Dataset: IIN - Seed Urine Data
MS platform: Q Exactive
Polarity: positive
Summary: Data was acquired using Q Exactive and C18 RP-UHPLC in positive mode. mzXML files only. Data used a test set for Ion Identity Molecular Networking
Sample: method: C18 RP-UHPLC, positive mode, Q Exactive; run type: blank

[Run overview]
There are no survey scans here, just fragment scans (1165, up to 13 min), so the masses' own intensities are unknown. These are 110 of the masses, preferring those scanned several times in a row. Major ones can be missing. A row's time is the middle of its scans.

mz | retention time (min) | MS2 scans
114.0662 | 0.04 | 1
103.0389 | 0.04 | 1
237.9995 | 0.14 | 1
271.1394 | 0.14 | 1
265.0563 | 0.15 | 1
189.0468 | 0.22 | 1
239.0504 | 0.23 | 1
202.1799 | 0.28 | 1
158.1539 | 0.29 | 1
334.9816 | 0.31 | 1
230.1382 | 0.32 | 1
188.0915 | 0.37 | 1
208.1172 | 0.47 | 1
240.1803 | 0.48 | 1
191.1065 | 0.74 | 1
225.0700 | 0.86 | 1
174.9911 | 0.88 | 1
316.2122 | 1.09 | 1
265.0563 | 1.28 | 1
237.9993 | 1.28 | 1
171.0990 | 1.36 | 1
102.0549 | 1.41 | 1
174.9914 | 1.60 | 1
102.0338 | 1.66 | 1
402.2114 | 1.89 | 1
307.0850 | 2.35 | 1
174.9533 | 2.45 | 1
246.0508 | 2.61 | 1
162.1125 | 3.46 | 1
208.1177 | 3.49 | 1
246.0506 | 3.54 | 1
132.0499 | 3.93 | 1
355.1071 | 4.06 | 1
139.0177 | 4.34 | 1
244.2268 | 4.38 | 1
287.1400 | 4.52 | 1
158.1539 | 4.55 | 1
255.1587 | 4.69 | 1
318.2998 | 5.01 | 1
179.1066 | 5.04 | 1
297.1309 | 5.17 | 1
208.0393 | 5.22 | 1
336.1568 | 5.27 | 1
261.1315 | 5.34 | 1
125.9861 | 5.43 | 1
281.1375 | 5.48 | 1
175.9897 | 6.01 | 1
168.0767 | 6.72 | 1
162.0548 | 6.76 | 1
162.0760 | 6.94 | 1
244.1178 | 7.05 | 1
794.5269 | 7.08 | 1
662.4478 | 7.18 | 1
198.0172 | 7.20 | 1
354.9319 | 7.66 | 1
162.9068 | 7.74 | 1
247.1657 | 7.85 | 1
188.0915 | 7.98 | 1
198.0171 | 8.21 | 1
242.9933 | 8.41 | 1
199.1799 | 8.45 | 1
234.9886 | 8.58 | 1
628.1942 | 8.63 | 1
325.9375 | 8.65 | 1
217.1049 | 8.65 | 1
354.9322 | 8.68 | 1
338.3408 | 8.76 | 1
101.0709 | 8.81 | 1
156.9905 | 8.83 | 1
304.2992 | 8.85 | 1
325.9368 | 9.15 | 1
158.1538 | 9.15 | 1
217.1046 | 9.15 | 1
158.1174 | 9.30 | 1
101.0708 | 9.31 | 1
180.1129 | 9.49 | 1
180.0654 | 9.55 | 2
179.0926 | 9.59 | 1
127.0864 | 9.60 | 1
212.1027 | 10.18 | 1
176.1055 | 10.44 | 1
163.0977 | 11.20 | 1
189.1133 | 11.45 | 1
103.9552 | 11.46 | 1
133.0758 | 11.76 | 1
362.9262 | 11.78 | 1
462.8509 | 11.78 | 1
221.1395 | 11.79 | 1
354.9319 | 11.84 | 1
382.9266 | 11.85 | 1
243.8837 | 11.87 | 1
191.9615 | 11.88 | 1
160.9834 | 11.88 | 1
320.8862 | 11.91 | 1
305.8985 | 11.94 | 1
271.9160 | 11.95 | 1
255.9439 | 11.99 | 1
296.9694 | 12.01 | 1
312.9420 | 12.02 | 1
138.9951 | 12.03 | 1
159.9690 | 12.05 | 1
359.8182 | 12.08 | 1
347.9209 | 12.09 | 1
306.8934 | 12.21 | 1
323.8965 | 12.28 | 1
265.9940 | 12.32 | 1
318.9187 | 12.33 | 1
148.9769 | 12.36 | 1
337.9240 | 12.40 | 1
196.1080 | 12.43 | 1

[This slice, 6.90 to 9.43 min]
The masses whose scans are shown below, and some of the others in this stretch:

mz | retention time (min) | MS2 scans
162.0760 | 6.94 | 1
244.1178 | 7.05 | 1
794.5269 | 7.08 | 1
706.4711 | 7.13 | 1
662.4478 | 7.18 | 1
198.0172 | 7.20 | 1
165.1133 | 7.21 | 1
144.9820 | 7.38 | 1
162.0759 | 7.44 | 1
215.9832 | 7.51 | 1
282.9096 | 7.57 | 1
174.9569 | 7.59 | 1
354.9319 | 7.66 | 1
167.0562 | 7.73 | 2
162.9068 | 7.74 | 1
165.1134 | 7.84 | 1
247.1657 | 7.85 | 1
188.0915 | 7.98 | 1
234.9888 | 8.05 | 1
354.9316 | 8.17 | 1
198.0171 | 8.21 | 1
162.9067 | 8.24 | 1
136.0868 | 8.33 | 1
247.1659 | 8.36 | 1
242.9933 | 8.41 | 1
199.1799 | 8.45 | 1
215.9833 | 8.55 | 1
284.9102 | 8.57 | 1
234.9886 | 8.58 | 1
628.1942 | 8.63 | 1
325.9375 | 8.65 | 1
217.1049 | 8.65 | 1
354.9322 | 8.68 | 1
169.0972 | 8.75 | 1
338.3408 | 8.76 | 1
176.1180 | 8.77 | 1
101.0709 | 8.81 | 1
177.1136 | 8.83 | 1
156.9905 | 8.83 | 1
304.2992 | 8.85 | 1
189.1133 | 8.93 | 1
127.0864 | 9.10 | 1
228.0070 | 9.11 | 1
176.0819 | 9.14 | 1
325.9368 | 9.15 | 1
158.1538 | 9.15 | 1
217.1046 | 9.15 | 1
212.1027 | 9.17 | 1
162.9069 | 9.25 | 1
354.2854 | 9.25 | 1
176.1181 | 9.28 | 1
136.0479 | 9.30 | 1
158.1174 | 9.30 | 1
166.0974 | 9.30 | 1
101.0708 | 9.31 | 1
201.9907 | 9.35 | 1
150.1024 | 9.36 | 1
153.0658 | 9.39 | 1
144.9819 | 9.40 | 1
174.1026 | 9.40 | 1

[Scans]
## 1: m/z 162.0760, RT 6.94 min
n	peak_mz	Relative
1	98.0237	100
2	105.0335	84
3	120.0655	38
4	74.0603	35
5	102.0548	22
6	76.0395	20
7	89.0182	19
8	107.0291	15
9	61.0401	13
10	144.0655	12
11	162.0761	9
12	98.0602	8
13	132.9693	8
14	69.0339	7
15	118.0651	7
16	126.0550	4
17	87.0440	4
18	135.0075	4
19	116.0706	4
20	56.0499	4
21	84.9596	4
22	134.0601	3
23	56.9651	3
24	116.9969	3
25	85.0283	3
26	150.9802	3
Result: Ion C6H12NO4+, likely [M+H]+ of C6H11NO4; structure open. Confidence 0.97.
Assigned peaks: 69.0339 = C4H5O+ (loss of C2H7NO3); 74.0603 = C3H8NO+ (loss of C3H4O3); 76.0395 = C2H6NO2+ (loss of C4H6O2); 98.0237 = C4H4NO2+; 98.0602 = C5H8NO+ (loss of CH2O2 + H2O); 102.0548 = C4H8NO2+ (loss of C2H4O2); 120.0655 = C4H10NO3+ (loss of C2H2O); 126.0550 = C6H8NO2+ (loss of 2 H2O); 144.0655 = C6H10NO3+ (loss of H2O); 162.0761 = precursor
Structure candidates for C6H11NO4 [M+H]+, most likely first: N-acetyl-threonine, CC(=O)NC(C(=O)O)C(C)O, p=6%; 3-hydroxybutyroyl glycine, CC(O)CC(=O)NCC(=O)O, p=4%; none of these, p=90%

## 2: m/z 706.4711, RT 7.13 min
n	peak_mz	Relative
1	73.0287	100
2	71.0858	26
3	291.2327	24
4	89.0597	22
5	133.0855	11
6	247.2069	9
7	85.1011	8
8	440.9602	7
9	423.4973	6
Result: Ion C36H68NO12+, likely [M+NH4]+ of C36H64O12; structure open. Confidence 0.91.
Assigned peaks: 71.0858 = C5H11+; 73.0287 = C3H5O2+; 85.1011 = C6H13+; 89.0597 = C4H9O2+; 133.0855 = C6H13O3+; 291.2327 = C19H31O2+
Structure candidates for C36H64O12 [M+NH4]+, most likely first: CCCCCCCCCc1ccc(OCCOCCOCCOCCOCCOCCOCCOCCOCCOCCOC=O)cc1 (in silico), p=15%; CCCCCCCCCc1ccc(OCCOCCOCCOCCOCCOCCOCCOCCOCCOCC(=O)OC)cc1, p=8%; CCCCCCCCCc1ccc(OCCOCCOCCOCCOCCOCCOCCOCCOCCOCCC(=O)O)cc1, p=7%; none of these, p=70%

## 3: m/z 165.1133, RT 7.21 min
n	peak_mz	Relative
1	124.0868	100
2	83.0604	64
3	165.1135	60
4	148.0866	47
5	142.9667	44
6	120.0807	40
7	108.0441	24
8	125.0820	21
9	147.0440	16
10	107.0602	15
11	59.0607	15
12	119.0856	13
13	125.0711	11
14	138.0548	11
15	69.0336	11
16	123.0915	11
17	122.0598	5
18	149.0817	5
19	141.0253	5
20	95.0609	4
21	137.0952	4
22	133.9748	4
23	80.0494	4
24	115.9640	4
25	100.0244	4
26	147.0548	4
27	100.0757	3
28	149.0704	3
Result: The ion is C8H13N4+. Confidence 1.00.
Assigned peaks: 59.0607 = C2H7N2+; 83.0604 = C4H7N2+ (loss of C4H6N2); 95.0609 = C5H7N2+ (loss of C3H6N2); 107.0602 = C6H7N2+ (loss of C2H6N2); 123.0915 = C7H11N2+ (loss of CH2N2); 124.0868 = C6H10N3+ (loss of C2H3N); 125.0820 = C5H9N4+ (loss of C3H4); 148.0866 = C8H10N3+ (loss of NH3); 149.0817 = C7H9N4+ (loss of CH4); 165.1135 = precursor

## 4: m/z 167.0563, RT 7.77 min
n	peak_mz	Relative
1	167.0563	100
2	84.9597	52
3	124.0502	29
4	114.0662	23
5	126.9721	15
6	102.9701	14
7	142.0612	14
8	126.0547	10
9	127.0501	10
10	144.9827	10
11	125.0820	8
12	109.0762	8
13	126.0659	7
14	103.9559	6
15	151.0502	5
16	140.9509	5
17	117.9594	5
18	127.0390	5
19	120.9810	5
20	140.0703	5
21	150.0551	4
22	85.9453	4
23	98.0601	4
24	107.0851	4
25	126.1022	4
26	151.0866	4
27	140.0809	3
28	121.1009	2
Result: Ion C6H7N4O2+, likely [M+H]+ of C6H6N4O2; structure open.

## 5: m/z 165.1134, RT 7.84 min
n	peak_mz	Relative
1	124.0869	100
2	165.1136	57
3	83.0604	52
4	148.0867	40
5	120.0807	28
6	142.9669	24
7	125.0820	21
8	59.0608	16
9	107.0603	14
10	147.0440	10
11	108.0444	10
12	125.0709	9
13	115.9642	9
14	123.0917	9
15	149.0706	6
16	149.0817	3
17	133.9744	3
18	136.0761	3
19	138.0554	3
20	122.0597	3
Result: The ion is C8H13N4+. Confidence 0.94.
Assigned peaks: 59.0608 = C2H7N2+; 83.0604 = C4H7N2+ (loss of C4H6N2); 107.0603 = C6H7N2+ (loss of C2H6N2); 123.0917 = C7H11N2+ (loss of CH2N2); 124.0869 = C6H10N3+ (loss of C2H3N); 125.0820 = C5H9N4+ (loss of C3H4); 148.0867 = C8H10N3+ (loss of NH3); 165.1136 = precursor

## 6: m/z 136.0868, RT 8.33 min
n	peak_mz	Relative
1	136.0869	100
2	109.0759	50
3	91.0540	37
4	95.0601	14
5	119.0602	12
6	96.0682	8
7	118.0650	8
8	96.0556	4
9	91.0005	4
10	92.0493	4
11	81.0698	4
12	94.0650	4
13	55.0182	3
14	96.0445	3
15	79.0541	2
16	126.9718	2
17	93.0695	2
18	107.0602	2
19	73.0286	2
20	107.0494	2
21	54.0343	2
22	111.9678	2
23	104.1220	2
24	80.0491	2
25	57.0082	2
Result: The ion is C7H10N3+. Confidence 1.00.
Assigned peaks: 79.0541 = C6H7+ (loss of CH3N3); 81.0698 = C6H9+ (loss of CHN3); 92.0493 = C6H6N+ (loss of CH4N2); 94.0650 = C6H8N+ (loss of CH2N2); 95.0601 = C5H7N2+ (loss of C2H3N); 96.0556 = C4H6N3+ (loss of C3H4); 107.0602 = C6H7N2+ (loss of CH3N); 109.0759 = C6H9N2+ (loss of HCN); 119.0602 = C7H7N2+ (loss of NH3); 136.0869 = precursor

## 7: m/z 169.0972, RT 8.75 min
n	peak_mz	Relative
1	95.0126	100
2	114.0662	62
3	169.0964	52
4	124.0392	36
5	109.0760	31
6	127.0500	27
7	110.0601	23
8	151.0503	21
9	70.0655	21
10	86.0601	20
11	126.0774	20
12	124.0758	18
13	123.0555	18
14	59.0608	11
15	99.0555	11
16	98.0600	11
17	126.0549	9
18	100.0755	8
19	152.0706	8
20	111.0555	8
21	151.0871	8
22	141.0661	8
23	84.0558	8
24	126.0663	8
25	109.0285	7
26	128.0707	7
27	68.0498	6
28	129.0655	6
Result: Ion C8H13N2O2+, likely [M+H]+ of C8H12N2O2; structure open. Confidence 0.93.
Assigned peaks: 59.0608 = C2H7N2+; 68.0498 = C4H6N+; 70.0655 = C4H8N+ (loss of C4H5NO2); 86.0601 = C4H8NO+ (loss of C4H5NO); 95.0126 = C5H3O2+ (loss of C3H10N2); 98.0600 = C5H8NO+ (loss of C3H5NO); 99.0555 = C4H7N2O+ (loss of C4H6O); 100.0755 = C5H10NO+ (loss of C3H3NO); 109.0285 = C6H5O2+ (loss of C2H8N2); 109.0760 = C6H9N2+ (loss of C2H4O2); 110.0601 = C6H8NO+ (loss of C2H5NO); 111.0555 = C5H7N2O+ (loss of C3H6O); 123.0555 = C6H7N2O+ (loss of C2H6O); 124.0392 = C6H6NO2+ (loss of C2H7N); 124.0758 = C7H10NO+ (loss of CH3NO); 126.0549 = C6H8NO2+ (loss of C2H5N); 127.0500 = C5H7N2O2+ (loss of C3H6); 128.0707 = C6H10NO2+ (loss of C2H3N); 129.0655 = C5H9N2O2+ (loss of C3H4); 141.0661 = C6H9N2O2+ (loss of C2H4); 151.0871 = C8H11N2O+ (loss of H2O); 152.0706 = C8H10NO2+ (loss of NH3); 169.0964 = precursor
Structure candidates for C8H12N2O2 [M+H]+, most likely first: N-(3-aminopropyl)furan-2-carboxamide, NCCCNC(=O)c1ccco1, p=49%; none of these, p=51%

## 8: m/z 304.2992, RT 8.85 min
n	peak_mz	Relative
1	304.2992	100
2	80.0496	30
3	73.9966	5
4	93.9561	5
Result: The ion is C21H38N+. Confidence 1.00.
Assigned peaks: 80.0496 = C5H6N+; 304.2992 = precursor

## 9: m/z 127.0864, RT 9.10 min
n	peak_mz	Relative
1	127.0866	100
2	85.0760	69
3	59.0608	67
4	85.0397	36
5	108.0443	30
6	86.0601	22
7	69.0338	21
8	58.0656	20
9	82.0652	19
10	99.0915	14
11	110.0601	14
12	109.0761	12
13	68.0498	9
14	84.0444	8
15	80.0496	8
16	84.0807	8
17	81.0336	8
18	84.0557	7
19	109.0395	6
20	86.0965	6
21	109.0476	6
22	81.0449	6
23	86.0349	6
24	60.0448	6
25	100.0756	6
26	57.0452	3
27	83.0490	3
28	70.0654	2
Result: The ion is C6H11N2O+. Confidence 0.99.
Assigned peaks: 57.0452 = C2H5N2+ (loss of C4H6O); 58.0656 = C3H8N+ (loss of C3H3NO); 59.0608 = C2H7N2+ (loss of C4H4O); 60.0448 = C2H6NO+ (loss of C4H5N); 68.0498 = C4H6N+ (loss of C2H5NO); 69.0338 = C4H5O+ (loss of C2H6N2); 80.0496 = C5H6N+ (loss of CH5NO); 81.0336 = C5H5O+ (loss of CH6N2); 81.0449 = C4H5N2+ (loss of C2H6O); 82.0652 = C5H8N+ (loss of CH3NO); 83.0490 = C5H7O+ (loss of CH4N2); 84.0444 = C4H6NO+ (loss of C2H5N); 84.0807 = C5H10N+ (loss of HNCO); 85.0397 = C3H5N2O+ (loss of C3H6); 85.0760 = C4H9N2+ (loss of C2H2O); 86.0601 = C4H8NO+ (loss of C2H3N); 99.0915 = C5H11N2+ (loss of CO); 100.0756 = C5H10NO+ (loss of HCN); 109.0761 = C6H9N2+ (loss of H2O); 110.0601 = C6H8NO+ (loss of NH3); 127.0866 = precursor

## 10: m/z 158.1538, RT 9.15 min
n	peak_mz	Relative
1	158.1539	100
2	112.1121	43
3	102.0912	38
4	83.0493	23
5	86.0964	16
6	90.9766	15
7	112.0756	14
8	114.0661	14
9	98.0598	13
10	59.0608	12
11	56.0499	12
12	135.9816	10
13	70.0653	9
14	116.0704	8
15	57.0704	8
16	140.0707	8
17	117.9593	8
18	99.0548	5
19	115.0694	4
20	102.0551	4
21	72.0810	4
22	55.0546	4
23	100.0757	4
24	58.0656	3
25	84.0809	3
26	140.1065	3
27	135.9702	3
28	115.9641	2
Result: Ion C9H20NO+, likely [M+H]+ of C9H19NO; structure open. Confidence 0.91.
Assigned peaks: 55.0546 = C4H7+; 56.0499 = C3H6N+; 57.0704 = C4H9+; 58.0656 = C3H8N+; 70.0653 = C4H8N+ (loss of C5H12O); 72.0810 = C4H10N+ (loss of C5H10O); 83.0493 = C5H7O+; 84.0809 = C5H10N+ (loss of C4H10O); 86.0964 = C5H12N+ (loss of C4H8O); 100.0757 = C5H10NO+ (loss of C4H10); 102.0912 = C5H12NO+ (loss of C4H8); 112.1121 = C7H14N+ (loss of C2H6O); 158.1539 = precursor

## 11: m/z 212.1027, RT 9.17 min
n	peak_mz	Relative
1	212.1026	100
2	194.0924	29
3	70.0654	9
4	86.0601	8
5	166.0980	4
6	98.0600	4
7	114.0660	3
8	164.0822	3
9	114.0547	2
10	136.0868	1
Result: Ion C9H14N3O3+, likely [M+H]+ of C9H13N3O3; structure open. Confidence 0.91.
Assigned peaks: 70.0654 = C4H8N+; 86.0601 = C4H8NO+; 98.0600 = C5H8NO+; 114.0547 = C5H8NO2+ (loss of C4H6N2O); 114.0660 = C4H8N3O+ (loss of C5H6O2); 164.0822 = C8H10N3O+ (loss of CH4O2); 166.0980 = C8H12N3O+ (loss of CH2O2); 194.0924 = C9H12N3O2+ (loss of H2O); 212.1026 = precursor

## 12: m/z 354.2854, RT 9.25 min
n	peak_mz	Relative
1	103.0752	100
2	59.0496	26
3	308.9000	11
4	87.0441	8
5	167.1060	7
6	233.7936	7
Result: Ion C17H40NO6+, likely [M+NH4]+ of C17H36O6; structure open. Confidence 0.92. Likely class: Organooxygen compounds.
Assigned peaks: 59.0496 = C3H7O+; 87.0441 = C4H7O2+; 103.0752 = C5H11O2+; 167.1060 = C10H15O2+
Structure candidates for C17H36O6 [M+NH4]+, most likely first: CCCCOCCOCCOCOCCOCCOCCCC, p=24%; none of these, p=76%

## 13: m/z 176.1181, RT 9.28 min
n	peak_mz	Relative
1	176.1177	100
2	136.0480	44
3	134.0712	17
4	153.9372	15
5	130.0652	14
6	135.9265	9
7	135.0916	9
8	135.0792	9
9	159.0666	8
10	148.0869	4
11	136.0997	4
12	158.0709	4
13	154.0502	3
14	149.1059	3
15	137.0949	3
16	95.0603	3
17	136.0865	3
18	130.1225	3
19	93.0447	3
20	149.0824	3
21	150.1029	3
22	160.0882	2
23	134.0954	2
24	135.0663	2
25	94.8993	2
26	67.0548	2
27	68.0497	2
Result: Best ion formula, uncertain: C10H14N3+.

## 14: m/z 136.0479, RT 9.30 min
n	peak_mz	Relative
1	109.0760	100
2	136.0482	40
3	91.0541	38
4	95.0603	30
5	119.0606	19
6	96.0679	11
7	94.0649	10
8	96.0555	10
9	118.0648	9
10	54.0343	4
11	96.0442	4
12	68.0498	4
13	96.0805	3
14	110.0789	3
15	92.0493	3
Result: Small ions: 96.0555 C4H6N3+. No confident formula. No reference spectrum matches.

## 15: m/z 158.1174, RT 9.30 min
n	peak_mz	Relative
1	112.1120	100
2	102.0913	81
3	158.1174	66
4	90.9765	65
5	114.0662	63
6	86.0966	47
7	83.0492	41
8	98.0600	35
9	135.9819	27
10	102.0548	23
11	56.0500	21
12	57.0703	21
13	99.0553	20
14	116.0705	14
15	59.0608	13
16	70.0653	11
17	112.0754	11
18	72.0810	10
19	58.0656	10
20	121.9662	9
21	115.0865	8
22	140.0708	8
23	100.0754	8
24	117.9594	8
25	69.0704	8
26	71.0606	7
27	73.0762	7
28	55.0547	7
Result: Ion C8H16NO2+, likely [M+H]+ of C8H15NO2; structure open. Confidence 0.89.
Assigned peaks: 55.0547 = C4H7+; 56.0500 = C3H6N+; 57.0703 = C4H9+; 58.0656 = C3H8N+; 69.0704 = C5H9+ (loss of C3H7NO2); 70.0653 = C4H8N+ (loss of C4H8O2); 72.0810 = C4H10N+ (loss of C4H6O2); 83.0492 = C5H7O+ (loss of C3H9NO); 86.0966 = C5H12N+ (loss of C3H4O2); 98.0600 = C5H8NO+ (loss of C3H8O); 100.0754 = C5H10NO+ (loss of C3H6O); 102.0548 = C4H8NO2+ (loss of C4H8); 102.0913 = C5H12NO+ (loss of C3H4O); 112.0754 = C6H10NO+ (loss of C2H6O); 112.1120 = C7H14N+ (loss of CH2O2); 158.1174 = precursor

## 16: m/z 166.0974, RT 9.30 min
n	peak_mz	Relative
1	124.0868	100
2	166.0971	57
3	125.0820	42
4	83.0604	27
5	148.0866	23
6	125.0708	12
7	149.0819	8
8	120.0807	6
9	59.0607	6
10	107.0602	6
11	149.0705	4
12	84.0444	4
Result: Ion C8H12N3O+, likely [M+H]+ of C8H11N3O; structure open. Confidence 0.88.
Assigned peaks: 59.0607 = C2H7N2+; 83.0604 = C4H7N2+ (loss of C4H5NO); 107.0602 = C6H7N2+ (loss of C2H5NO); 124.0868 = C6H10N3+ (loss of C2H2O); 125.0708 = C6H9N2O+ (loss of C2H3N); 148.0866 = C8H10N3+ (loss of H2O); 149.0705 = C8H9N2O+ (loss of NH3); 166.0971 = precursor
Structure candidates for C8H11N3O [M+H]+, most likely first: N-(2,5-dimethylpyrimidin-4-yl)acetamide, CC(=O)Nc1nc(C)ncc1C (in silico), p=9%; CC(=O)Nc1cnc(C)nc1C (in silico), p=4%; CC(=O)Nc1nc(C)cnc1C (in silico), p=4%; none of these, p=83%

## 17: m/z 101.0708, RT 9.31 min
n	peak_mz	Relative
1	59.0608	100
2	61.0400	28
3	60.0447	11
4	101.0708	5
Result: Best ion formula, uncertain: C4H9N2O+. Confidence 0.80.
Assigned peaks: 59.0608 = C2H7N2+ (loss of C2H2O); 60.0447 = C2H6NO+ (loss of C2H3N); 101.0708 = precursor

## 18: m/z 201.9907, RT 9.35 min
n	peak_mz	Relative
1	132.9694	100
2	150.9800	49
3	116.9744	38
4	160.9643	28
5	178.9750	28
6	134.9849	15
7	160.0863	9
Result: Reads as inorganic or metal-containing ion. Confidence 0.80.

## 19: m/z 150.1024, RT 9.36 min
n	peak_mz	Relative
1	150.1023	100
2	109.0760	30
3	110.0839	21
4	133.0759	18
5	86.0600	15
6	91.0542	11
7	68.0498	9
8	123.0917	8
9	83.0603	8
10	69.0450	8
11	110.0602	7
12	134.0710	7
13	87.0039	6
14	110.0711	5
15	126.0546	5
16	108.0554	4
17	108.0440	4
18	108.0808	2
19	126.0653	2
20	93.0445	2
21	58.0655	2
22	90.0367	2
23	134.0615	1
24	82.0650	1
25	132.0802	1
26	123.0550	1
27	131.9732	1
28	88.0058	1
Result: The ion is C8H12N3+. Confidence 0.99.
Assigned peaks: 58.0655 = C3H8N+ (loss of C5H4N2); 68.0498 = C4H6N+ (loss of C4H6N2); 69.0450 = C3H5N2+ (loss of C5H7N); 83.0603 = C4H7N2+ (loss of C4H5N); 91.0542 = C7H7+ (loss of CH5N3); 93.0445 = C5H5N2+ (loss of C3H7N); 108.0554 = C5H6N3+ (loss of C3H6); 108.0808 = C7H10N+ (loss of CH2N2); 109.0760 = C6H9N2+ (loss of C2H3N); 110.0711 = C5H8N3+ (loss of C3H4); 123.0917 = C7H11N2+ (loss of HCN); 133.0759 = C8H9N2+ (loss of NH3); 134.0710 = C7H8N3+ (loss of CH4); 150.1023 = precursor

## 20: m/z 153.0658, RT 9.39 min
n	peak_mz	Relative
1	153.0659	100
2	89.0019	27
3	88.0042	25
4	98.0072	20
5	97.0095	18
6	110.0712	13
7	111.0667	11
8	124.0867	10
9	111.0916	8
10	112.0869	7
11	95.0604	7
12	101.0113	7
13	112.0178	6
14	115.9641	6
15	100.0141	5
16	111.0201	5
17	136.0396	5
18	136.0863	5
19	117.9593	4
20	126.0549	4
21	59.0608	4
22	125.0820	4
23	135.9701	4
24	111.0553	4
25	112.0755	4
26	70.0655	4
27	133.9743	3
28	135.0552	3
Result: Ion C7H9N2O2+, likely [M+H]+ of C7H8N2O2; structure open.

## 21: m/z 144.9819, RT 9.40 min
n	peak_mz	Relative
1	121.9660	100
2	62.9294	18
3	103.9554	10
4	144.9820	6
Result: Reads as inorganic or metal-containing ion. Confidence 0.80.

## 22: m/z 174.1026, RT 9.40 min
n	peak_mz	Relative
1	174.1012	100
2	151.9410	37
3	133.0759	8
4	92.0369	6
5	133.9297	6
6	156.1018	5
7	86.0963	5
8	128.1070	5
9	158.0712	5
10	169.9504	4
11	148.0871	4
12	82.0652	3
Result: Best ion formula, uncertain: C10H12N3+. This spectrum alone may not be enough to confirm it.

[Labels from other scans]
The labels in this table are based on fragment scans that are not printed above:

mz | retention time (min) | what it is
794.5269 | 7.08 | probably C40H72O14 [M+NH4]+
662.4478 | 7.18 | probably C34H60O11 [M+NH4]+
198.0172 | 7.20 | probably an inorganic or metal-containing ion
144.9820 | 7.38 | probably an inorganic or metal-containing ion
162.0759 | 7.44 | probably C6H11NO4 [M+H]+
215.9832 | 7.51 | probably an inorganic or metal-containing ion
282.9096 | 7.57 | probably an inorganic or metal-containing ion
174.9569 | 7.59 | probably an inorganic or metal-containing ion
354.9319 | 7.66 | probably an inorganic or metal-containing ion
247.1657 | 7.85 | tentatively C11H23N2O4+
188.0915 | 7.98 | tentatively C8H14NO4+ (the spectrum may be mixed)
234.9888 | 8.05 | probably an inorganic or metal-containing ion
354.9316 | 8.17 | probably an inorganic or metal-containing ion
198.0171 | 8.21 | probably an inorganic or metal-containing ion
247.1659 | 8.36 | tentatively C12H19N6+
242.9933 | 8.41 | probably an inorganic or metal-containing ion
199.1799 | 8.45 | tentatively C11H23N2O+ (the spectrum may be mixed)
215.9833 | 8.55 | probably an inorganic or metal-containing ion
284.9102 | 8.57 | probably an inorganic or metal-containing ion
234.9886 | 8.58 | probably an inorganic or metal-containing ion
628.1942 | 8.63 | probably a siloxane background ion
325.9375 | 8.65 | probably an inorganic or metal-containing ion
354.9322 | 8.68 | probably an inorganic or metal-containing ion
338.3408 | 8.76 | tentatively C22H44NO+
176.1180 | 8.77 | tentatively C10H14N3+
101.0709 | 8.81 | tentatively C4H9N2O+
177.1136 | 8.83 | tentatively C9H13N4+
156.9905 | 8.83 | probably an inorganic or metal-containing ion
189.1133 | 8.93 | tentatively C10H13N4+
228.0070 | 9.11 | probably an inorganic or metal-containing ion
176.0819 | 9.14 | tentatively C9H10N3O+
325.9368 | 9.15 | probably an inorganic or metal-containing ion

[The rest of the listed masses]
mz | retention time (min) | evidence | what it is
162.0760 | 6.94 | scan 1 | probably C6H11NO4 [M+H]+
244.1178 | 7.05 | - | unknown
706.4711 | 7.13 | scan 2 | probably C36H64O12 [M+NH4]+
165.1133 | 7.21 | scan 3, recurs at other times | C8H13N4+ (perhaps background, or a peak's tail)
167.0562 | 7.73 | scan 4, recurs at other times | probably C6H6N4O2 [M+H]+ (perhaps background, or a peak's tail)
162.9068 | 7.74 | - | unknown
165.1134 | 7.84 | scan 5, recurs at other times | C8H13N4+ (perhaps background, or a peak's tail)
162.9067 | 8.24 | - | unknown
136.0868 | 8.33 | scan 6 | C7H10N3+
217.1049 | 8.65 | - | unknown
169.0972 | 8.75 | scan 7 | probably C8H12N2O2 [M+H]+
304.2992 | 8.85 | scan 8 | C21H38N+
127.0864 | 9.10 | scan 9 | C6H11N2O+
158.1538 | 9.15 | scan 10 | probably C9H19NO [M+H]+
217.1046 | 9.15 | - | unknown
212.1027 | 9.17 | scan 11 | probably C9H13N3O3 [M+H]+
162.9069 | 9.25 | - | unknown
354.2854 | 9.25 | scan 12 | probably C17H36O6 [M+NH4]+
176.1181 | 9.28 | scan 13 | tentatively C10H14N3+
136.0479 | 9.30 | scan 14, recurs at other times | unknown (perhaps background, or a peak's tail)
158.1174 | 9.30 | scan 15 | probably C8H15NO2 [M+H]+
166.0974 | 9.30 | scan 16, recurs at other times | probably C8H11N3O [M+H]+ (perhaps background, or a peak's tail)
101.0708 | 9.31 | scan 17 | tentatively C4H9N2O+
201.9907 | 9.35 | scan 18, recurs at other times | probably an inorganic or metal-containing ion (perhaps background, or a peak's tail)
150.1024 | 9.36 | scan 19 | C8H12N3+
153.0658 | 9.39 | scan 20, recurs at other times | probably C7H8N2O2 [M+H]+ (perhaps background, or a peak's tail)
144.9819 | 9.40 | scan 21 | probably an inorganic or metal-containing ion
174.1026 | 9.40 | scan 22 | tentatively C10H12N3+